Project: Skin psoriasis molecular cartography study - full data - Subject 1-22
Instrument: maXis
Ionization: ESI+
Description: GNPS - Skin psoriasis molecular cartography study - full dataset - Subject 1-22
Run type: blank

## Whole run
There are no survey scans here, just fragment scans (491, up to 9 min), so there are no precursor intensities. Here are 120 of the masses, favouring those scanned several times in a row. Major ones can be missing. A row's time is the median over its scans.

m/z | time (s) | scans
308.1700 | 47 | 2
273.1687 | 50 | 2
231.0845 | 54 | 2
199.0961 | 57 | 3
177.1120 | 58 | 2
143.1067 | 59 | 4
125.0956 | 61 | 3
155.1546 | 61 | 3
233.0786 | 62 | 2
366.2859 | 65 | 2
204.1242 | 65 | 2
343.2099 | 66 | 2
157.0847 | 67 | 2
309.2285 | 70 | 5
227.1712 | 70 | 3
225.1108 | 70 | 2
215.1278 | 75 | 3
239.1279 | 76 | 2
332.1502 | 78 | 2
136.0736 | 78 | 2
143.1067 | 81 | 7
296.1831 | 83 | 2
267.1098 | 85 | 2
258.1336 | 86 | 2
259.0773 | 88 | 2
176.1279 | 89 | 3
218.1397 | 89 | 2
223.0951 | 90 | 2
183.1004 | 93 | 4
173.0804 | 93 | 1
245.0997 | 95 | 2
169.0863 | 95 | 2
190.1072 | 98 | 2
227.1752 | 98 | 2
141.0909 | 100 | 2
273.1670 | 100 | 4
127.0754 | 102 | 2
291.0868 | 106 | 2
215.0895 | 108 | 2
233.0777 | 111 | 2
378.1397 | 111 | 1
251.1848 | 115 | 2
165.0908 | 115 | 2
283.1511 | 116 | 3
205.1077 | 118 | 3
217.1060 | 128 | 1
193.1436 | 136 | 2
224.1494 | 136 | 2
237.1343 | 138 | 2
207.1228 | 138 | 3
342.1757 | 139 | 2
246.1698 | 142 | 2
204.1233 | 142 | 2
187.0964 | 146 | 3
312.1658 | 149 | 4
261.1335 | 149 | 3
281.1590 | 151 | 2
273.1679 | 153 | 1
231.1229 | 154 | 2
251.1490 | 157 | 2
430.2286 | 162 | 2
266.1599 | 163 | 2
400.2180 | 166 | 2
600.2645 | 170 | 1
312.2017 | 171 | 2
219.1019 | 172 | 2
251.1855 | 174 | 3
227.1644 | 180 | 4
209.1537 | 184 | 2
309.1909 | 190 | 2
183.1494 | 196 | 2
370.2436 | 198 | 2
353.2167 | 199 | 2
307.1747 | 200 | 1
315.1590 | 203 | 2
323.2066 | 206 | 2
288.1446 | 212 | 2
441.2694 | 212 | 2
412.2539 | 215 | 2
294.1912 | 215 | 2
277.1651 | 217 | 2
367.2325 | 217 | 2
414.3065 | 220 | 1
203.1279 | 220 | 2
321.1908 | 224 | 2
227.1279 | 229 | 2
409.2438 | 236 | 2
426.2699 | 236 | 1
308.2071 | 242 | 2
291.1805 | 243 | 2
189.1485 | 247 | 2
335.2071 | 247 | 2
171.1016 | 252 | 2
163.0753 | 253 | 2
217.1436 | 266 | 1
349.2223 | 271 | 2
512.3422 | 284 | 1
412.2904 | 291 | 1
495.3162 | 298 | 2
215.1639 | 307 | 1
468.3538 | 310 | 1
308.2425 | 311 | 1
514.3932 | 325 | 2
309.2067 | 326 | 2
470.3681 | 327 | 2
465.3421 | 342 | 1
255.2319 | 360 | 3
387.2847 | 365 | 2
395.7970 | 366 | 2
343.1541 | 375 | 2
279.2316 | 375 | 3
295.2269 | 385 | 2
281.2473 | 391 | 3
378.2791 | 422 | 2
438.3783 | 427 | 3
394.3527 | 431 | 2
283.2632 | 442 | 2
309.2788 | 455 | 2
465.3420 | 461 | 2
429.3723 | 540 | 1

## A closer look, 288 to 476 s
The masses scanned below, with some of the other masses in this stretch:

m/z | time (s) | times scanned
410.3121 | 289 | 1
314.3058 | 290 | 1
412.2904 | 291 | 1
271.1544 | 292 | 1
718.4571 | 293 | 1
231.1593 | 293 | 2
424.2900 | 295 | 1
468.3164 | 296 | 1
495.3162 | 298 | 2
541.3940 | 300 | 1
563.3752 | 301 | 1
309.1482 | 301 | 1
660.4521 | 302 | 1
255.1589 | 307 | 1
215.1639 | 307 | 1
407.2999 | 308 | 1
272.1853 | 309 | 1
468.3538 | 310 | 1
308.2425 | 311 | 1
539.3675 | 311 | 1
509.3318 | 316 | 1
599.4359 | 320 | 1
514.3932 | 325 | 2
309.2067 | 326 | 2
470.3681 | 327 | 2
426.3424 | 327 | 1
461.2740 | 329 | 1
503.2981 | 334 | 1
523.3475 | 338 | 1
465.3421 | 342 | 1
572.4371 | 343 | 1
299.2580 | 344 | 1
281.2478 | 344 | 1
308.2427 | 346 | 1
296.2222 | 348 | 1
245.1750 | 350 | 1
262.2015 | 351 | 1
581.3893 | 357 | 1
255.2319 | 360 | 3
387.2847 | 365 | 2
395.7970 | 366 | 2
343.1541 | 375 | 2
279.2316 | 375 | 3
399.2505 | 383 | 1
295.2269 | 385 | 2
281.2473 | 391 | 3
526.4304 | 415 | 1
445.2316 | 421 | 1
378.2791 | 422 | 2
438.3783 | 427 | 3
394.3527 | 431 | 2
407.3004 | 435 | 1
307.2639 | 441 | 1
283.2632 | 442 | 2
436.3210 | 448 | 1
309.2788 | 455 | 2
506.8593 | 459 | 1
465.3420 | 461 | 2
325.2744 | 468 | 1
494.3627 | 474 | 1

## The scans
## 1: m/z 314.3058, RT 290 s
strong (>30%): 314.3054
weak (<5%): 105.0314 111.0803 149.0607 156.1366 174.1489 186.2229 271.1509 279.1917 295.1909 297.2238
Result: C19H40NO2+; most likely C19H40NO2 as [M]+. No structure assigned.

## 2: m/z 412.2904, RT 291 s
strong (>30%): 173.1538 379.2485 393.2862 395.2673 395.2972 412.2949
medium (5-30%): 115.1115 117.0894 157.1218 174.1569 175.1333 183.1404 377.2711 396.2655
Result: No confident match or formula.

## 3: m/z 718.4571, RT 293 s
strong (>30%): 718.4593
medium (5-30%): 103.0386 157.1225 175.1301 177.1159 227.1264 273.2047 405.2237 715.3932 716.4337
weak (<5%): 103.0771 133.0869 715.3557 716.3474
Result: Fragments with one fitting formula: 103.0386 C4H7O3+.

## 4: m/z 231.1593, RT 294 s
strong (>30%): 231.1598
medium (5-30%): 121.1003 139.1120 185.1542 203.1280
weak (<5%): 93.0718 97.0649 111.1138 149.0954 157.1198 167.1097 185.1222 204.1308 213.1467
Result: Tentatively 10-ethoxy-10-oxodecanoic acid, CCOC(=O)CCCCCCCCC(=O)O (C12H22O4, [M+H]+). (p = 0.60). Likely class: Fatty Acyls.
Peak formulas, by exact mass:
  97.0649: C6H9O+ (C6H14O3 lost)
  121.1003: C9H13+
  139.1120: C9H15O+ (C3H8O3 lost)
  149.0954: C10H13O+
  185.1542: C11H21O2+ (CH2O2 lost)
  203.1280: C10H19O4+ (C2H4 lost)
  213.1467: C12H21O3+ (H2O lost)
  231.1598: C12H23O4+ precursor
Ranked candidates for C12H22O4 [M+H]+:
  60% 10-ethoxy-10-oxodecanoic acid, CCOC(=O)CCCCCCCCC(=O)O
  4% Dodecanedioic acid, O=C(O)CCCCCCCCCCC(=O)O
  36% none of these

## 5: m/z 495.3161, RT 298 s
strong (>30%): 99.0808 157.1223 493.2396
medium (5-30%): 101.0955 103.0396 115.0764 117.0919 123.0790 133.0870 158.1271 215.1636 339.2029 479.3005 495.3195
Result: C24H47O10+; most likely C24H46O10 as [M+H]+. No structure assigned. (p = 0.83).
Peak formulas, by exact mass:
  99.0808: C6H11O+
  101.0955: C6H13O+
  103.0396: C4H7O3+
  115.0764: C6H11O2+
  117.0919: C6H13O2+
  133.0870: C6H13O3+
  157.1223: C9H17O2+
  215.1636: C12H23O3+
  339.2029: C15H31O8+ (C9H16O2 lost)
  495.3195: C24H47O10+ precursor

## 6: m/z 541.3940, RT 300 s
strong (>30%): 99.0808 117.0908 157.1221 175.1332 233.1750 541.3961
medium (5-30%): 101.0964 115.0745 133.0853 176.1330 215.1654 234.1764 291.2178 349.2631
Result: C27H56O10, seen as [M+H]+; assigned to PPG (9), CC(O)COC(C)COC(C)COC(C)COC(C)COC(C)COC(C)COC(C)COC(C)CO. (p = 0.97). Likely class: Organooxygen compounds.
Peak formulas, by exact mass:
  99.0808: C6H11O+
  101.0964: C6H13O+
  115.0745: C6H11O2+
  117.0908: C6H13O2+
  133.0853: C6H13O3+
  157.1221: C9H17O2+
  175.1332: C9H19O3+
  215.1654: C12H23O3+
  233.1750: C12H25O4+
  291.2178: C15H31O5+
  541.3961: C27H57O10+ precursor
Ranked candidates for C27H56O10 [M+H]+:
  97% PPG (9), CC(O)COC(C)COC(C)COC(C)COC(C)COC(C)COC(C)COC(C)COC(C)CO
  3% none of these

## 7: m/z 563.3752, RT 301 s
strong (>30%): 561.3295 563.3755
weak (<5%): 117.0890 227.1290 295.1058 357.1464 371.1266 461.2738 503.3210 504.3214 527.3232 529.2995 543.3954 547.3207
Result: Elutes with scan 6, and together they fit one molecule, C27H56O10, as [M+H]+ there and [M+Na]+ here. That would make the ion C27H56NaO10+.

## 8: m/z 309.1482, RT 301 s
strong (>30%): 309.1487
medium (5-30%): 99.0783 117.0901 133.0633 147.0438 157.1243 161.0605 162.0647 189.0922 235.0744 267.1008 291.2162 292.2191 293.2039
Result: Best ion formula, uncertain: C20H21O3+.

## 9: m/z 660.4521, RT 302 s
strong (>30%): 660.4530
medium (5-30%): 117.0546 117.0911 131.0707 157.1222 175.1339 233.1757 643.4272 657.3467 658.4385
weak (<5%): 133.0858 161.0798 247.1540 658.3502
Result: C31H66NO13+; most likely C31H62O13 as [M+NH4]+. No structure assigned. (p = 0.82).
Peak formulas, by exact mass:
  117.0546: C5H9O3+
  117.0911: C6H13O2+
  131.0707: C6H11O3+
  133.0858: C6H13O3+
  157.1222: C9H17O2+
  161.0798: C7H13O4+
  175.1339: C9H19O3+
  233.1757: C12H25O4+
  247.1540: C12H23O5+
  643.4272: C31H63O13+ (NH3 lost)
  660.4530: C31H66NO13+ precursor

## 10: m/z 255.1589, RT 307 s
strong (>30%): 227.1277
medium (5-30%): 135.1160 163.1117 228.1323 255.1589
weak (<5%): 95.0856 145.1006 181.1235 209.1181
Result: C14H23O4+; most likely C14H22O4 as [M+H]+. No structure assigned. This scan alone may not settle the call. (p = 0.93).
Peak formulas, by exact mass:
  135.1160: C10H15+ (C4H8O4 lost)
  163.1117: C11H15O+ (C3H8O3 lost)
  227.1277: C12H19O4+ (C2H4 lost)
  255.1589: C14H23O4+ precursor

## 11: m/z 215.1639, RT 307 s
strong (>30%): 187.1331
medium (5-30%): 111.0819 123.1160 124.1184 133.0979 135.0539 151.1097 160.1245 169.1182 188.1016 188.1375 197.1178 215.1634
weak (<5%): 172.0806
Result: C12H23O3+; most likely C12H22O3 as [M+H]+. No structure assigned. (p = 0.80).
Peak formulas, by exact mass:
  123.1160: C9H15+ (C3H8O3 lost)
  187.1331: C10H19O3+ (C2H4 lost)
  215.1634: C12H23O3+ precursor

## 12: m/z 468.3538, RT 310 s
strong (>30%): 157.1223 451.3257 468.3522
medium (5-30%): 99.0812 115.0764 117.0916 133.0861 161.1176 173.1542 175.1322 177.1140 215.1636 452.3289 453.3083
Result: Neutral losses: NH3 to 451.3257. Tentative formulas, best first: C23H50NO8+, score 0.64. Top candidate: [M+NH4]+ of C23H46O8. Assuming C23H50NO8+: fragments: 451.3257 C23H47O8+, 215.1636 C12H23O3+, 175.1322 C9H19O3+, 173.1542 C10H21O2+, 161.1176 C8H17O3+, 157.1223 C9H17O2+, 133.0861 C6H13O3+, 117.0916 C6H13O2+, 115.0764 C6H11O2+, 99.0812 C6H11O+.

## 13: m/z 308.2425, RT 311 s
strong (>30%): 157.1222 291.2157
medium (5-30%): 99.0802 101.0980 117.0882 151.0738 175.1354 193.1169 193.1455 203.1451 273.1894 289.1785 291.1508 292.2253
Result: Neutral losses: NH3 to 291.2157. Tentative formulas, best first: C15H34NO5+, score 0.73. Top candidate: [M+NH4]+ of C15H30O5. Assuming C15H34NO5+: fragment formulas: 291.2157 C15H31O5+, 157.1222 C9H17O2+, 99.0802 C6H11O+.

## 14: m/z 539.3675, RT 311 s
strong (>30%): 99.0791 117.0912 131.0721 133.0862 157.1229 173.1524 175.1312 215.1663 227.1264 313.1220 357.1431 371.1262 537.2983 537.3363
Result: Fragments with one fitting formula: 157.1229 C9H17O2+.

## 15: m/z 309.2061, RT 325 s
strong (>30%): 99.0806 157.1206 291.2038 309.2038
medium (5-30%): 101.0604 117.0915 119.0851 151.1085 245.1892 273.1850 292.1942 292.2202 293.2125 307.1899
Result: Best ion formula, uncertain: C18H29O4+.

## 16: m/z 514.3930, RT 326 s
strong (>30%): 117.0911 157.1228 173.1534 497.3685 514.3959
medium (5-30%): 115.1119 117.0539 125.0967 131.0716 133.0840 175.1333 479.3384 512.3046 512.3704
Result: Neutral losses: NH3 to 497.3685. Fragments with one fitting formula: 157.1228 C9H17O2+, 125.0967 C8H13O+, 117.0539 C5H9O3+. Tentative formulas, best first: C29H56NO4S+, score 0.34.

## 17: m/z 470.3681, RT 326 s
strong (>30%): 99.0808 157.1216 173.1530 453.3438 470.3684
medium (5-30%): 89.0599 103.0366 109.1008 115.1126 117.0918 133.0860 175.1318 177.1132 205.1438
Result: Best ion formula, uncertain: C23H52NO8+. (p = 0.56).
Peak formulas, by exact mass:
  89.0599: C4H9O2+
  99.0808: C6H11O+
  109.1008: C8H13+
  115.1126: C7H15O+
  117.0918: C6H13O2+
  133.0860: C6H13O3+
  157.1216: C9H17O2+
  173.1530: C10H21O2+
  175.1318: C9H19O3+
  177.1132: C8H17O4+
  205.1438: C10H21O4+
  453.3438: C23H49O8+ (NH3 lost)
  470.3684: C23H52NO8+ precursor

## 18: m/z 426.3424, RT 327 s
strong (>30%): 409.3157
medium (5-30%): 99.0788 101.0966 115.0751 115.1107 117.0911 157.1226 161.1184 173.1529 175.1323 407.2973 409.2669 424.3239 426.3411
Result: Best ion formula, uncertain: C21H48NO7+. The call may need more than this one scan. (p = 0.64).
Peak formulas, by exact mass:
  101.0966: C6H13O+
  115.0751: C6H11O2+
  115.1107: C7H15O+
  117.0911: C6H13O2+
  157.1226: C9H17O2+
  173.1529: C10H21O2+
  175.1323: C9H19O3+
  409.3157: C21H45O7+ (NH3 lost)
  426.3411: C21H48NO7+ precursor
Ranked candidates for C21H44O7 [M+NH4]+:
  22% CCCCCCCCCOCCOCCOCCOCCOCCOCCO
  78% none of these

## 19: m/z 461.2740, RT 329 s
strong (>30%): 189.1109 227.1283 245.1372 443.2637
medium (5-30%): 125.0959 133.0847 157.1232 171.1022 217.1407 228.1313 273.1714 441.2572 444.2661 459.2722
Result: Best ion formula, uncertain: C24H37N4O5+. (p = 0.51).
Peak formulas, by exact mass:
  125.0959: C8H13O+
  157.1232: C9H17O2+
  171.1022: C9H15O3+
  189.1109: C9H17O4+
  245.1372: C12H21O5+
  443.2637: C24H35N4O4+ (H2O lost)

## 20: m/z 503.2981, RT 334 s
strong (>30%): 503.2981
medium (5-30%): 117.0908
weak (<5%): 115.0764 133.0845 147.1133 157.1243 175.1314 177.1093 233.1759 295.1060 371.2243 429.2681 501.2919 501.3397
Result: Fragments with one fitting formula: 115.0764 C6H11O2+.

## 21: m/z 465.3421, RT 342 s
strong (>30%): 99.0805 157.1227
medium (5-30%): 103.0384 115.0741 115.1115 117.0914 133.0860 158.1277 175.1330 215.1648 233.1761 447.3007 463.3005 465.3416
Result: C24H49O8+; most likely C24H48O8 as [M+H]+. No structure assigned. (p = 0.86).
Peak formulas, by exact mass:
  99.0805: C6H11O+
  103.0384: C4H7O3+
  115.0741: C6H11O2+
  115.1115: C7H15O+
  117.0914: C6H13O2+
  133.0860: C6H13O3+
  157.1227: C9H17O2+
  175.1330: C9H19O3+
  215.1648: C12H23O3+
  233.1761: C12H25O4+
  465.3416: C24H49O8+ precursor
Ranked candidates for C24H48O8 [M+H]+:
  16% C=CCOCC(C)OCC(C)OCC(C)OCC(C)OCC(C)OCC(C)OCC(C)O (in silico)
  3% CCC(C)(C)C(=O)OCC(C)OCC(C)OCC(C)OCC(C)OCC(C)OCC(C)O
  81% none of these

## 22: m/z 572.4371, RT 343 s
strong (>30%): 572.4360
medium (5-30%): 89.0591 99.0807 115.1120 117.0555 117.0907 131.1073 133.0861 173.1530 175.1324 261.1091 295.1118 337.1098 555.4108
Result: Neutral losses: NH3 to 555.4108. Fragments with one fitting formula: 131.1073 C7H15O2+, 89.0591 C4H9O2+. Possible markers: 89.0591 (polyethylene glycol unit).

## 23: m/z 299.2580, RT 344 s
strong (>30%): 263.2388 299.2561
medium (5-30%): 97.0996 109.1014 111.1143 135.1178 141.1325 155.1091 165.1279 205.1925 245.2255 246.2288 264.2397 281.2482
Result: Composition C18H35O3+; not identified further.

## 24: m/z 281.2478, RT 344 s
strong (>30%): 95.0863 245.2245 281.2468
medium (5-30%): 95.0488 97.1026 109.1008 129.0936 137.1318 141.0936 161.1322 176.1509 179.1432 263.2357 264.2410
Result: Composition C18H33O2+; not identified further.

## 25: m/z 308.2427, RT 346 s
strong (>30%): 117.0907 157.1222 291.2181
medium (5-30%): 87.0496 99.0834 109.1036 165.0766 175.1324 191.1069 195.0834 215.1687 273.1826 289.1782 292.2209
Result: Best ion formula, uncertain: C15H34NO5+. (p = 0.57).
Peak formulas, by exact mass:
  117.0907: C6H13O2+ (C9H21NO3 lost)
  157.1222: C9H17O2+
  165.0766: C6H13O5+ (C9H21N lost)
  175.1324: C9H19O3+ (C6H15NO2 lost)
  291.2181: C15H31O5+ (NH3 lost)

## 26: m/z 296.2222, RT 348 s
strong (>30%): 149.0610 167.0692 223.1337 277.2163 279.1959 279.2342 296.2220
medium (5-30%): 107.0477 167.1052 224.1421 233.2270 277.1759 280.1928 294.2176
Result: Composition C17H30NO3+; not identified further.

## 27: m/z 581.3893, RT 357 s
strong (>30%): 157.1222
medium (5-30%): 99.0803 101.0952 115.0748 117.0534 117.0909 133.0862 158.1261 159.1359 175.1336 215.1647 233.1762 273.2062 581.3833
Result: Best ion formula, uncertain: C29H57O11+. (p = 0.51).
Peak formulas, by exact mass:
  99.0803: C6H11O+
  101.0952: C6H13O+
  115.0748: C6H11O2+
  117.0534: C5H9O3+
  117.0909: C6H13O2+
  133.0862: C6H13O3+
  157.1222: C9H17O2+
  175.1336: C9H19O3+
  215.1647: C12H23O3+
  233.1762: C12H25O4+
  273.2062: C15H29O4+
  581.3833: C29H57O11+ precursor

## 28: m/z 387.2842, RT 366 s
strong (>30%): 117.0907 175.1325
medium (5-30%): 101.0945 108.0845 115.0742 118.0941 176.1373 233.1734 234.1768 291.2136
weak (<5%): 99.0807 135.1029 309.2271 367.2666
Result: Tentative formulas, best first: C20H39N2O5+, score 0.33.

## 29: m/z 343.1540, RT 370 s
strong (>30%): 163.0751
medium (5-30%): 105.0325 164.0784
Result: Tentatively Di(propylene glycol) dibenzoate, CC(COCC(C)OC(=O)c1ccccc1)OC(=O)c1ccccc1 (C20H22O5, [M+H]+). (p = 0.61). Likely class: Benzene and substituted derivatives.
Peak formulas, by exact mass:
  105.0325: C7H5O+
  163.0751: C10H11O2+ (C10H12O3 lost)
Ranked candidates for C20H22O5 [M+H]+:
  61% Di(propylene glycol) dibenzoate, CC(COCC(C)OC(=O)c1ccccc1)OC(=O)c1ccccc1
  11% 2-(2-benzoyloxypropoxy)propyl benzoate, CC(COC(=O)c1ccccc1)OCC(C)OC(=O)c1ccccc1
  10% 3-(3-benzoyloxypropoxy)propyl benzoate, O=C(OCCCOCCCOC(=O)c1ccccc1)c1ccccc1
  9% 2-(1-benzoyloxypropan-2-yloxy)propyl benzoate, CC(COC(=O)c1ccccc1)OC(C)COC(=O)c1ccccc1
  9% none of these

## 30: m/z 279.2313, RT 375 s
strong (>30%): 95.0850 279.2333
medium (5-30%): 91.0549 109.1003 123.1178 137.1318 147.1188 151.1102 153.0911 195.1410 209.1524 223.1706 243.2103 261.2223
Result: Composition C18H31O2+; not identified further. (p = 0.99).
Peak formulas, by exact mass:
  91.0549: C7H7+ (C11H24O2 lost)
  95.0850: C7H11+ (C11H20O2 lost)
  109.1003: C8H13+ (C10H18O2 lost)
  123.1178: C9H15+ (C9H16O2 lost)
  137.1318: C10H17+ (C8H14O2 lost)
  153.0911: C9H13O2+ (C9H18 lost)
  209.1524: C13H21O2+ (C5H10 lost)
  223.1706: C14H23O2+ (C4H8 lost)
  243.2103: C18H27+ (2 H2O lost)
  261.2223: C18H29O+ (H2O lost)
  279.2333: C18H31O2+ precursor

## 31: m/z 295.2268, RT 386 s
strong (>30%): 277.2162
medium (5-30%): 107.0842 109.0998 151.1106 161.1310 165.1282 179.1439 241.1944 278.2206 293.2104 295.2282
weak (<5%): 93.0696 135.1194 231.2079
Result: Likely the lipid FA 18:3;O (C18H30O3, [M+H]+). (p = 0.72).
Peak formulas, by exact mass:
  93.0696: C7H9+
  107.0842: C8H11+ (C10H20O3 lost)
  151.1106: C10H15O+ (C8H16O2 lost)
  165.1282: C11H17O+ (C7H14O2 lost)
  179.1439: C12H19O+ (C6H12O2 lost)
  241.1944: C18H25+ (3 H2O lost)
  277.2162: C18H29O2+ (H2O lost)
  295.2282: C18H31O3+ precursor

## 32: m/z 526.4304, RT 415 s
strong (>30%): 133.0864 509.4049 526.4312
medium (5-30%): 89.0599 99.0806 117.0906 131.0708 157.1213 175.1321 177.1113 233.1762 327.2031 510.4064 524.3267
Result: C27H60NO8+; most likely C27H56O8 as [M+NH4]+. No structure assigned. This scan alone may not settle the call. (p = 0.85).
Peak formulas, by exact mass:
  99.0806: C6H11O+
  117.0906: C6H13O2+
  131.0708: C6H11O3+
  157.1213: C9H17O2+
  175.1321: C9H19O3+
  233.1762: C12H25O4+
  327.2031: C14H31O8+ (C13H29N lost)
  509.4049: C27H57O8+ (NH3 lost)
  526.4312: C27H60NO8+ precursor
Ranked candidates for C27H56O8 [M+NH4]+:
  18% CCCCCCCCCCCCCOCCOCCOCCOCCOCCOCCOCCO
  13% CC(C)CCCCCCCCCCOCCOCCOCCOCCOCCOCCOCCO
  69% none of these

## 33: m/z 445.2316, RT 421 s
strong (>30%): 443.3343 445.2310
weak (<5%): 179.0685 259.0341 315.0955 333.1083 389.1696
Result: Best ion formula, uncertain: C20H39NaO7P+. Some main peaks are unassigned, so the spectrum may be mixed.

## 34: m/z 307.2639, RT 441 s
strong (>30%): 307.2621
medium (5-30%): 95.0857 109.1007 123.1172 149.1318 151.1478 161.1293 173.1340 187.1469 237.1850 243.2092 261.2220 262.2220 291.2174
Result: Tentatively the lipid FA 18:3 ethyl ester (C20H34O2, [M+H]+). (p = 0.57).
Peak formulas, by exact mass:
  95.0857: C7H11+
  109.1007: C8H13+ (C12H22O2 lost)
  123.1172: C9H15+ (C11H20O2 lost)
  149.1318: C11H17+ (C9H18O2 lost)
  151.1478: C11H19+ (C9H16O2 lost)
  237.1850: C15H25O2+ (C5H10 lost)
  243.2092: C18H27+
  261.2220: C18H29O+ (C2H6O lost)
  307.2621: C20H35O2+ precursor

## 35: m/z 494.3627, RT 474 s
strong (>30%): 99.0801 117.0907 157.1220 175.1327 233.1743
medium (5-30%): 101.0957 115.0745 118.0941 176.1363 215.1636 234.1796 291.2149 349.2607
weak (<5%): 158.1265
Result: Tentative formulas, best first: C25H53NO6P+, score 0.14.

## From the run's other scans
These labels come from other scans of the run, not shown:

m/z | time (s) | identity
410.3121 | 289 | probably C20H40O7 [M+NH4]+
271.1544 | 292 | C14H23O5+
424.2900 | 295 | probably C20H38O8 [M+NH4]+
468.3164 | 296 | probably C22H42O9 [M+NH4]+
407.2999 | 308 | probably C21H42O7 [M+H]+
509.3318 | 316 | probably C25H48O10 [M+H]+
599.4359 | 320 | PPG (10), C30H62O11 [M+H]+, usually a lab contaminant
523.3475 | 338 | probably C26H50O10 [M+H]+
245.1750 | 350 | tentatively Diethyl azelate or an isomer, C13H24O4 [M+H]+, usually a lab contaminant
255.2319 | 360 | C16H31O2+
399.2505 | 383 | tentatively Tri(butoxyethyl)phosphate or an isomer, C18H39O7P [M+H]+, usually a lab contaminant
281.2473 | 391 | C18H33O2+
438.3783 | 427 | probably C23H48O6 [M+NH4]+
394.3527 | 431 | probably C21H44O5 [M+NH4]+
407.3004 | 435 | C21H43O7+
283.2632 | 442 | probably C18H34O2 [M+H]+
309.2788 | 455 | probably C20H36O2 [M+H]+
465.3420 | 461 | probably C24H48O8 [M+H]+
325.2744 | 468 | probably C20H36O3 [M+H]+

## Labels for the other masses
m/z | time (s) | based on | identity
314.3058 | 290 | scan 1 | probably C19H40NO2 [M]+
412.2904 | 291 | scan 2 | not assigned
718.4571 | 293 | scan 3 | not assigned
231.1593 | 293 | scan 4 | tentatively 10-ethoxy-10-oxodecanoic acid, C12H22O4 [M+H]+
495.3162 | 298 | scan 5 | probably C24H46O10 [M+H]+
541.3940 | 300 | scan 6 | PPG (9), C27H56O10 [M+H]+, usually a lab contaminant
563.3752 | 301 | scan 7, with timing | probably [M+Na]+ of the molecule that gives 541.3940 (PPG (9)), usually a lab contaminant
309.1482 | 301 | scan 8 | tentatively C20H21O3+
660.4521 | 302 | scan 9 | probably C31H62O13 [M+NH4]+
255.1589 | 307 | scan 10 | probably C14H22O4 [M+H]+
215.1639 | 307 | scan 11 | probably C12H22O3 [M+H]+
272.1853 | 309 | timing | probably [M+NH4]+ of the molecule that gives 255.1589 (C14H22O4)
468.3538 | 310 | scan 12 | not assigned
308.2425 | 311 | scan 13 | not assigned
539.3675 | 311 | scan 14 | not assigned
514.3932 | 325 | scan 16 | not assigned
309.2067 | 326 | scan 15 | tentatively C18H29O4+
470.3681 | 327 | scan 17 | tentatively C23H52NO8+
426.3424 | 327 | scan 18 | tentatively C21H48NO7+
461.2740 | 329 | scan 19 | tentatively C24H37N4O5+
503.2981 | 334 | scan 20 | not assigned
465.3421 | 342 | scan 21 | probably C24H48O8 [M+H]+
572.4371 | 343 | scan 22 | not assigned
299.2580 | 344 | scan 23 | probably C18H35O3+
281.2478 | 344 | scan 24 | probably C18H33O2+
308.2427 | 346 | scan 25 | tentatively C15H34NO5+
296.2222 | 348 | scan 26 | probably C17H30NO3+
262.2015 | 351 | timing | probably [M+NH4]+ of the molecule that gives 245.1750 (tentatively Diethyl azelate or an isomer), usually a lab contaminant
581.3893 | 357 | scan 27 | tentatively C29H57O11+
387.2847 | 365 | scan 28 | not assigned
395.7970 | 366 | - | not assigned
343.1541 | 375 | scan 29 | tentatively Di(propylene glycol) dibenzoate, C20H22O5 [M+H]+, usually a lab contaminant
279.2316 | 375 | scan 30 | C18H31O2+
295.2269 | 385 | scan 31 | likely FA 18:3;O, C18H30O3 [M+H]+
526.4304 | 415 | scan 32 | probably C27H56O8 [M+NH4]+
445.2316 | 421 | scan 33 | tentatively C20H39NaO7P+ (the spectrum may be mixed)
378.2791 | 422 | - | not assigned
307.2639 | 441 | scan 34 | tentatively FA 18:3 ethyl ester, C20H34O2 [M+H]+
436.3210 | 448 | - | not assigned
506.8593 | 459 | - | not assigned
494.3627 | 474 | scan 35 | not assigned

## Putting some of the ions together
- At 300 s, 2 masses probably come from one molecule, PPG (9) (C27H56O10), usually a lab contaminant: 541.3940 [M+H]+ and 563.3752 [M+Na]+.
- At 307 s, 2 masses probably come from one molecule, C14H22O4: 255.1589 [M+H]+ and 272.1853 [M+NH4]+.
- At 350 s, 2 masses probably come from one molecule, tentatively Diethyl azelate or an isomer (C13H24O4), usually a lab contaminant: 245.1750 [M+H]+ and 262.2015 [M+NH4]+.